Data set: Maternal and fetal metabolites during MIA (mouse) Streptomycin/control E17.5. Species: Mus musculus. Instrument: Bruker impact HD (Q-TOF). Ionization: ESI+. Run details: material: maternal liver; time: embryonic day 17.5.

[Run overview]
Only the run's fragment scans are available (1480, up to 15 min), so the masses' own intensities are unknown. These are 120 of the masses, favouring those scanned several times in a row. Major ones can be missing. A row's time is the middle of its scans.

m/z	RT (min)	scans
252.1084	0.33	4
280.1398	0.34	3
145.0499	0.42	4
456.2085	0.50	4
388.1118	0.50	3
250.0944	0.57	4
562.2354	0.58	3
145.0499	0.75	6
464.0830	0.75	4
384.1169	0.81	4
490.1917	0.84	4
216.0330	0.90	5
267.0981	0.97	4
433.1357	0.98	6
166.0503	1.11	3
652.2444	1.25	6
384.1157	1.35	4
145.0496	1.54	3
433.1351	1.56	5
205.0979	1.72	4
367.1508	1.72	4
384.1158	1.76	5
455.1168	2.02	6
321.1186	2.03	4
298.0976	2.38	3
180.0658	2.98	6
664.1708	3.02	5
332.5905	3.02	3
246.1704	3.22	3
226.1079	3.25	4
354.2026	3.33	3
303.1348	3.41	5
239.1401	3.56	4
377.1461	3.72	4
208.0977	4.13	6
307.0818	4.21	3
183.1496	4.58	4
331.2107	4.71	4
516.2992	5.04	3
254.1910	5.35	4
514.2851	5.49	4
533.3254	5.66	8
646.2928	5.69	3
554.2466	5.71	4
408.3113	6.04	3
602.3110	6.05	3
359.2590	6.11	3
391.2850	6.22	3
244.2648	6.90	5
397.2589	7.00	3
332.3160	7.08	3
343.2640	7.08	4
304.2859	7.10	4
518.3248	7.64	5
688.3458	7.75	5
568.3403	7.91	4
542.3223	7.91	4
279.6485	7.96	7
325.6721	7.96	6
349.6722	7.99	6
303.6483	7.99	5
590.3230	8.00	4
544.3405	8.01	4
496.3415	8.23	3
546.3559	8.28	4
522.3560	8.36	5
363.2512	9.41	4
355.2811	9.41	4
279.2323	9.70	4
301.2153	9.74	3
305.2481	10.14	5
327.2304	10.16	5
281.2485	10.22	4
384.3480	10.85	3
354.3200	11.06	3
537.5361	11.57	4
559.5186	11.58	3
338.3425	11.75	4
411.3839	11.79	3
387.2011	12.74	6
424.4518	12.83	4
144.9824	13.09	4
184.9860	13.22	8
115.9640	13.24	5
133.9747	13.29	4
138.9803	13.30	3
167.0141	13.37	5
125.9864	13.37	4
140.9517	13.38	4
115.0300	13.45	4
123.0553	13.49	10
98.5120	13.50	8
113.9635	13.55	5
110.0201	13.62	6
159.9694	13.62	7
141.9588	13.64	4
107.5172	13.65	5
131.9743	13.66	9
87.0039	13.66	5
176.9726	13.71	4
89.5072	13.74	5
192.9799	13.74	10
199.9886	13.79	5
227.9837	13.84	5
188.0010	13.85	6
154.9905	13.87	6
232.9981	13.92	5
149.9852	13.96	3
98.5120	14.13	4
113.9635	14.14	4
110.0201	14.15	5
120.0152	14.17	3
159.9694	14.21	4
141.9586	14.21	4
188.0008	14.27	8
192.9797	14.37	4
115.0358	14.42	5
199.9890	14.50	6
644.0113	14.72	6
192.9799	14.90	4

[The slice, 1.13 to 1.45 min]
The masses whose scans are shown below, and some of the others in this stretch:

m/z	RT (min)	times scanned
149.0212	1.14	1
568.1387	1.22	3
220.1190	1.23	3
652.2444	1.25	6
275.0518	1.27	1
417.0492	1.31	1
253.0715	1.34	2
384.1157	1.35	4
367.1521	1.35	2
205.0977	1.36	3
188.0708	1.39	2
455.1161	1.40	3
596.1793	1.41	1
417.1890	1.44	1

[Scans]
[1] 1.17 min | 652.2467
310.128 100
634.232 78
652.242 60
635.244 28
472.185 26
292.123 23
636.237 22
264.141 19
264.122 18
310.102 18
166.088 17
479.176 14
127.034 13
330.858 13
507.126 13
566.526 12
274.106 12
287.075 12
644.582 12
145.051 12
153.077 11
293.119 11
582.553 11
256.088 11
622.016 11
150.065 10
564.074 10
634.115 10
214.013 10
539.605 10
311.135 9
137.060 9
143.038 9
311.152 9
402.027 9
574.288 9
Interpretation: Tentative composition C27H42NO17+.
Fragment ions: 137.060 C8H9O2+ | 145.051 C6H9O4+ | 153.077 C5H13O5+ | 166.088 C9H12NO2+ | 264.122 C14H18NO4+ | 264.141 C18H18NO+ | 274.106 C15H16NO4+ | 287.075 C12H15O8+ | 293.119 C19H17O3+ | 310.128 C15H20NO6+ | 311.135 C12H23O9+ | 472.185 C21H30NO11+ | 479.176 C20H31O13+ | 634.232 C27H40NO16+ | 652.242 C27H42NO17+ (precursor)

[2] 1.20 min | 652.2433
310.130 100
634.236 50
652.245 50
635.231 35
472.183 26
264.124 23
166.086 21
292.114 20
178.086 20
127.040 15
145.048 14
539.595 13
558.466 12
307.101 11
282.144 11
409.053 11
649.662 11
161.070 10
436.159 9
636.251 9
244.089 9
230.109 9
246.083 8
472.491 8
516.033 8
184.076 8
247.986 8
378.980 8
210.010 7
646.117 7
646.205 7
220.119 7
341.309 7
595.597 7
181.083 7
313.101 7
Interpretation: Tentative composition C27H42NO17+.
Fragment ions: 127.040 C6H7O3+ | 166.086 C9H12NO2+ | 178.086 C10H12NO2+ | 184.076 C12H10NO+ | 220.119 C9H18NO5+ | 246.083 C6H16NO9+ | 264.124 C14H18NO4+ | 292.114 C22H14N+ | 310.130 C15H20NO6+ | 313.101 C25H13+ | 378.980 C11H7O15+ | 472.183 C21H30NO11+ | 634.236 C27H40NO16+ | 652.245 C27H42NO17+ (precursor)

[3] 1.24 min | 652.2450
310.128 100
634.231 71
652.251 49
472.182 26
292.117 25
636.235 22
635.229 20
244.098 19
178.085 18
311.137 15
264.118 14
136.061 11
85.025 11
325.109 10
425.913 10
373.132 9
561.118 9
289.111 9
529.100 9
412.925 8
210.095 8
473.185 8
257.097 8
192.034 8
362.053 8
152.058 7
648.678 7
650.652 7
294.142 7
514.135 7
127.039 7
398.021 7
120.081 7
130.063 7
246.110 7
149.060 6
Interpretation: Tentative composition C27H42NO17+.
Fragment ions: 120.081 C8H10N+ | 127.039 C6H7O3+ | 136.061 C4H10NO4+ | 149.060 C9H9O2+ | 244.098 C14H14NO3+ | 257.097 C19H13O+ | 292.117 C15H18NO5+ | 310.128 C15H20NO6+ | 325.109 C19H17O5+ | 373.132 C13H25O12+ | 398.021 C11H12NO15+ | 472.182 C21H30NO11+ | 634.231 C27H40NO16+ | 652.251 C27H42NO17+ (precursor)

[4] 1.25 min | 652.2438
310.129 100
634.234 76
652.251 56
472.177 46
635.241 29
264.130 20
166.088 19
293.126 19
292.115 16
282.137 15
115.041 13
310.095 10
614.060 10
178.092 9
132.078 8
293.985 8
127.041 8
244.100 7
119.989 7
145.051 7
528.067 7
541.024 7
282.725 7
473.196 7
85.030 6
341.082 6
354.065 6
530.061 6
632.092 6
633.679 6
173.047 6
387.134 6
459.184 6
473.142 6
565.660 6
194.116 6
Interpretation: Tentative composition C27H42NO17+.
Fragment ions: 145.051 C6H9O4+ | 166.088 C9H12NO2+ | 310.095 C14H16NO7+ | 310.129 C15H20NO6+ | 341.082 C22H13O4+ | 459.184 C21H31O11+ | 473.142 C24H25O10+ | 634.234 C27H40NO16+ | 652.251 C27H42NO17+ (precursor)

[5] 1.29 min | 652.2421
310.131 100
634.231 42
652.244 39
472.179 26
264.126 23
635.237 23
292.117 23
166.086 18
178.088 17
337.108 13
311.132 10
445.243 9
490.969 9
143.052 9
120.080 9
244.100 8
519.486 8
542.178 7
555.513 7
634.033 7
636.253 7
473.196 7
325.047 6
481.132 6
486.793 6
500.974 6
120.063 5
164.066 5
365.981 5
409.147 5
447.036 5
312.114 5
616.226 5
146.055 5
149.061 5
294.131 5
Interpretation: Tentative composition C27H42NO17+. A better scan would help confirm this.
Fragment ions: 120.080 C8H10N+ | 149.061 C9H9O2+ | 166.086 C9H12NO2+ | 292.117 C15H18NO5+ | 294.131 C22H16N+ | 310.131 C15H20NO6+ | 337.108 C20H17O5+ | 409.147 C20H25O9+ | 445.243 C22H37O9+ | 616.226 C27H38NO15+ | 634.231 C27H40NO16+ | 652.244 C27H42NO17+ (precursor)

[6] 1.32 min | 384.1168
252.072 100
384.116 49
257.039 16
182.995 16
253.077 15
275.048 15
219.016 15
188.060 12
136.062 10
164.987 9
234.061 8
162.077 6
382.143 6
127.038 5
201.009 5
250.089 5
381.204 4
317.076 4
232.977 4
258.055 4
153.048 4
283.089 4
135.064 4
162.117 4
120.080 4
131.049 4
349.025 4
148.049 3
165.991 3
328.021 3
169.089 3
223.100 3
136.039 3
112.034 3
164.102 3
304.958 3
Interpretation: [M+H]+ of C14H17N5O8; best candidate, uncertain: S-N6-succinyladenosine, O=C(O)CC(Nc1ncnc2c1ncn2C1OC(CO)C(O)C1O)C(=O)O.
Fragment ions: 136.062 C5H6N5+ | 384.116 C14H18N5O8+ (precursor)
Chance of each structure for C14H17N5O8 [M+H]+: 60% S-N6-succinyladenosine, O=C(O)CC(Nc1ncnc2c1ncn2C1OC(CO)C(O)C1O)C(=O)O | 40% other

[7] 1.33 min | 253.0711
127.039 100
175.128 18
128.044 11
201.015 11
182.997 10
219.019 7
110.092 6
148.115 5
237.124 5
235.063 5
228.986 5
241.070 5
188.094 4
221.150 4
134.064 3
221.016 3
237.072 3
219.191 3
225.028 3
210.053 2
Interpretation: Tentative composition C12H13O6+.
Fragment ions: 127.039 C6H7O3+

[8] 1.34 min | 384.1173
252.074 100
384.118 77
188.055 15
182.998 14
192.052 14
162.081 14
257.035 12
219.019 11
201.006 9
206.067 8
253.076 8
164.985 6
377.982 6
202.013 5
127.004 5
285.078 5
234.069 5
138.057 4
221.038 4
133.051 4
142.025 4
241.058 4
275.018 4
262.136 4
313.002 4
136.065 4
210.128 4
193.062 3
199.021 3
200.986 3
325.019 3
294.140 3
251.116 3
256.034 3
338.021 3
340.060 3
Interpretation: Likely S-N6-succinyladenosine, O=C(O)CC(Nc1ncnc2c1ncn2C1OC(CO)C(O)C1O)C(=O)O (C14H17N5O8, [M+H]+).
Fragment ions: 188.055 C7H10NO5+ | 252.074 C9H10N5O4+ | 384.118 C14H18N5O8+ (precursor)
Chance of each structure for C14H17N5O8 [M+H]+: 85% S-N6-succinyladenosine, O=C(O)CC(Nc1ncnc2c1ncn2C1OC(CO)C(O)C1O)C(=O)O | 15% other

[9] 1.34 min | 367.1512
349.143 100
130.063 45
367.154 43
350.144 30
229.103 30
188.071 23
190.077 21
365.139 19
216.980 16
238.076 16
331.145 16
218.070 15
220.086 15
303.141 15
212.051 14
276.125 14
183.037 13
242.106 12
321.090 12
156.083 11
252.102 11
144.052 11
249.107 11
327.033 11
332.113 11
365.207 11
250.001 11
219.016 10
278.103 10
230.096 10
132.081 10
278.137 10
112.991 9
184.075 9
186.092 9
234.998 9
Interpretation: Tentative composition C17H23N2O7+. A better scan would help confirm this.
Fragment ions: 132.081 C9H10N+ | 184.075 C12H10NO+ | 186.092 C12H12NO+ | 188.071 C11H10NO2+ | 229.103 C6H17N2O7+ | 249.107 C9H17N2O6+ | 252.102 C16H14NO2+ | 276.125 C15H18NO4+ | 278.103 C14H16NO5+ | 332.113 C17H18NO6+ | 349.143 C17H21N2O6+ | 367.154 C17H23N2O7+ (precursor)
Chance of each structure for C17H22N2O7 [M+H]+: 27% 1-beta-D-Glucopyranosyl-L-tryptophan, NC(Cc1cn(C2OC(CO)C(O)C(O)C2O)c2ccccc12)C(=O)O | 7% O=C(O)C(Cc1c[nH]c2ccccc12)NCC(=O)C(O)C(O)C(O)CO | 66% other

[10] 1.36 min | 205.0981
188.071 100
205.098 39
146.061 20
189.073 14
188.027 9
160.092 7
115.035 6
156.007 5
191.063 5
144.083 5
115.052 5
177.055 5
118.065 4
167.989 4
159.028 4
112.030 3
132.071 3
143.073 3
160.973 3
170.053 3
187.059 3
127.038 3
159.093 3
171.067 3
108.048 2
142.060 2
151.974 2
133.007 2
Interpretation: Ion C11H13N2O2+, likely [M+H]+ of C11H12N2O2; structure open. A better scan would help confirm this.
Fragment ions: 115.052 C4H7N2O2+ | 118.065 C8H8N+ | 146.061 C9H8NO+ | 188.071 C11H10NO2+ | 205.098 C11H13N2O2+ (precursor)
Chance of each structure for C11H12N2O2 [M+H]+: 32% 2-(1H-indol-3-ylmethylamino)acetic acid, O=C(O)CNCc1c[nH]c2ccccc12 | 68% other

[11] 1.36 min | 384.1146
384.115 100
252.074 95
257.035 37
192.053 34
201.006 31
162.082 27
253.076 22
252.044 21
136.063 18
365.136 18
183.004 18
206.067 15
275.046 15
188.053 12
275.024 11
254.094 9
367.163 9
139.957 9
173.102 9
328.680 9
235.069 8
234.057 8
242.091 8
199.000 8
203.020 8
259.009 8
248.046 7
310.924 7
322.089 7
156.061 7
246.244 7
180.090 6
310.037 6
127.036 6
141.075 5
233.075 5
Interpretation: Likely S-N6-succinyladenosine, O=C(O)CC(Nc1ncnc2c1ncn2C1OC(CO)C(O)C1O)C(=O)O (C14H17N5O8, [M+H]+). A better scan would help confirm this.
Fragment ions: 235.069 C6H11N4O6+ | 252.074 C9H10N5O4+ | 275.024 C7H7N4O8+ | 384.115 C14H18N5O8+ (precursor)
Chance of each structure for C14H17N5O8 [M+H]+: 74% S-N6-succinyladenosine, O=C(O)CC(Nc1ncnc2c1ncn2C1OC(CO)C(O)C1O)C(=O)O | 26% other

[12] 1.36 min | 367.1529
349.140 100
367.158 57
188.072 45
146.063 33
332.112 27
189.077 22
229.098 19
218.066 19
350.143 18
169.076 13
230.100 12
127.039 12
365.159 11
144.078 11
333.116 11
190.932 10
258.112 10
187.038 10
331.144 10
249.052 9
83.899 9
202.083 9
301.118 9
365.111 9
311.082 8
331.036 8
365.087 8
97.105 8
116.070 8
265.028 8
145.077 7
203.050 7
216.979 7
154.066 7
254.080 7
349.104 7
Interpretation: Tentative composition C22H23O5+. The call may need more than this one scan.

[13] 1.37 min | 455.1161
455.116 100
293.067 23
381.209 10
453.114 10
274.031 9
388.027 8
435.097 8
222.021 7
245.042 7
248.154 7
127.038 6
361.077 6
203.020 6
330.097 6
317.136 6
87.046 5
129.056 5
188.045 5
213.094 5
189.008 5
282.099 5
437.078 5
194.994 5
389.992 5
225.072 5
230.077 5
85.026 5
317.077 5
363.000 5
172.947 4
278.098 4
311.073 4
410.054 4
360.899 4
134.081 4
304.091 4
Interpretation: Fragments with one fitting formula: 134.081 C5H12NO3+.

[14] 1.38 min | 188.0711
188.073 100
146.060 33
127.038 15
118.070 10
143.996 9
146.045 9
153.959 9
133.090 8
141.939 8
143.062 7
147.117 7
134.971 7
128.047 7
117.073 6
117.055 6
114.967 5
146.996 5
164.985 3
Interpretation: Appears at about the same time as scan 10, and together they fit one molecule, C11H12N2O2, as [M+H]+ there and [M+H-NH3]+ here. The ion is then C11H10NO2+.

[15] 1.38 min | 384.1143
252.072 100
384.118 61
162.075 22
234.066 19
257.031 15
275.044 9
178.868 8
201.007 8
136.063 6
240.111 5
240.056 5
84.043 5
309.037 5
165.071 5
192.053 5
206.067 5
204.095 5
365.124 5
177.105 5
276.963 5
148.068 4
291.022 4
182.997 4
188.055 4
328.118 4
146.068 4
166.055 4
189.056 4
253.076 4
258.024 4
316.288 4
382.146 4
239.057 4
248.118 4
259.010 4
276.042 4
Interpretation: Likely S-N6-succinyladenosine, O=C(O)CC(Nc1ncnc2c1ncn2C1OC(CO)C(O)C1O)C(=O)O (C14H17N5O8, [M+H]+). Class: Purine nucleosides.
Fragment ions: 188.055 C7H10NO5+ | 192.053 C7H6N5O2+ | 309.037 C12H9N2O8+ | 384.118 C14H18N5O8+ (precursor)
Chance of each structure for C14H17N5O8 [M+H]+: 79% S-N6-succinyladenosine, O=C(O)CC(Nc1ncnc2c1ncn2C1OC(CO)C(O)C1O)C(=O)O | 21% other

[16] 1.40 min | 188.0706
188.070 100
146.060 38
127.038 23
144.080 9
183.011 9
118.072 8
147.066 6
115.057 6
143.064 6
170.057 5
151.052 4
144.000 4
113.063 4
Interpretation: Comes out with scan 10, and together they fit one molecule, C11H12N2O2, as [M+H]+ there and [M+H-NH3]+ here. That would make the ion C11H10NO2+.

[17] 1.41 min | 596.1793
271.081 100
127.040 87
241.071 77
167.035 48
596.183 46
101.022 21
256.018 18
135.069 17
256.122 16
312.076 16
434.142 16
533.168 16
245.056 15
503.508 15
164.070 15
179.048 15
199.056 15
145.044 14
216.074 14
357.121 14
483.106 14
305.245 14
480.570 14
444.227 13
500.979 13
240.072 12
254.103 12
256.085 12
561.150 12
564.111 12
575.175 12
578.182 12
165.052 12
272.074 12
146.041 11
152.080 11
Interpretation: Precursor loses C12H20O10 to 272.074.

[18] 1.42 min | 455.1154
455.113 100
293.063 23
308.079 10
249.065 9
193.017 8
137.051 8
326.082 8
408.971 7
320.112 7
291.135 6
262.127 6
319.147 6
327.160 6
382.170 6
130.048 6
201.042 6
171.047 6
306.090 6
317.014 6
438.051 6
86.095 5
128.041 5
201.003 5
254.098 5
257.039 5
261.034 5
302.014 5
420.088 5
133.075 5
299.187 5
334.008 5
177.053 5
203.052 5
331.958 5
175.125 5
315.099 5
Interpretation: Precursor loses C6H10O5 to 293.063. Fragments with one fitting formula: 86.095 C5H12N+. Commonly read as 86.095 (leucine or isoleucine immonium), though other structures fit.

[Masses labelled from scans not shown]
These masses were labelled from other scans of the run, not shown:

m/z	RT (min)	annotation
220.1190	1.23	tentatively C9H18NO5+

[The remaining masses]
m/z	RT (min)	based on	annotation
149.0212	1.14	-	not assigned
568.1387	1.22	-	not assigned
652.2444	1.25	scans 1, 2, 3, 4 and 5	tentatively C27H42NO17+
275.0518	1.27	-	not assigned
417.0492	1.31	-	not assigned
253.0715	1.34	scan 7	tentatively C12H13O6+
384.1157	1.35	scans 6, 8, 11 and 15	likely S-N6-succinyladenosine, C14H17N5O8 [M+H]+
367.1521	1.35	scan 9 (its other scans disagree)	tentatively C17H23N2O7+
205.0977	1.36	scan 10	probably C11H12N2O2 [M+H]+
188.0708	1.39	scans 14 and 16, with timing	probably [M+H-NH3]+ of the molecule that gives 205.0977 (C11H12N2O2)
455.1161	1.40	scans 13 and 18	not assigned
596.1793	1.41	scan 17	not assigned
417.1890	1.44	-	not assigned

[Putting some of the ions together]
- At 1.36 min, 2 masses probably come from one molecule, C11H12N2O2: 205.0977 [M+H]+ and 188.0708 [M+H-NH3]+.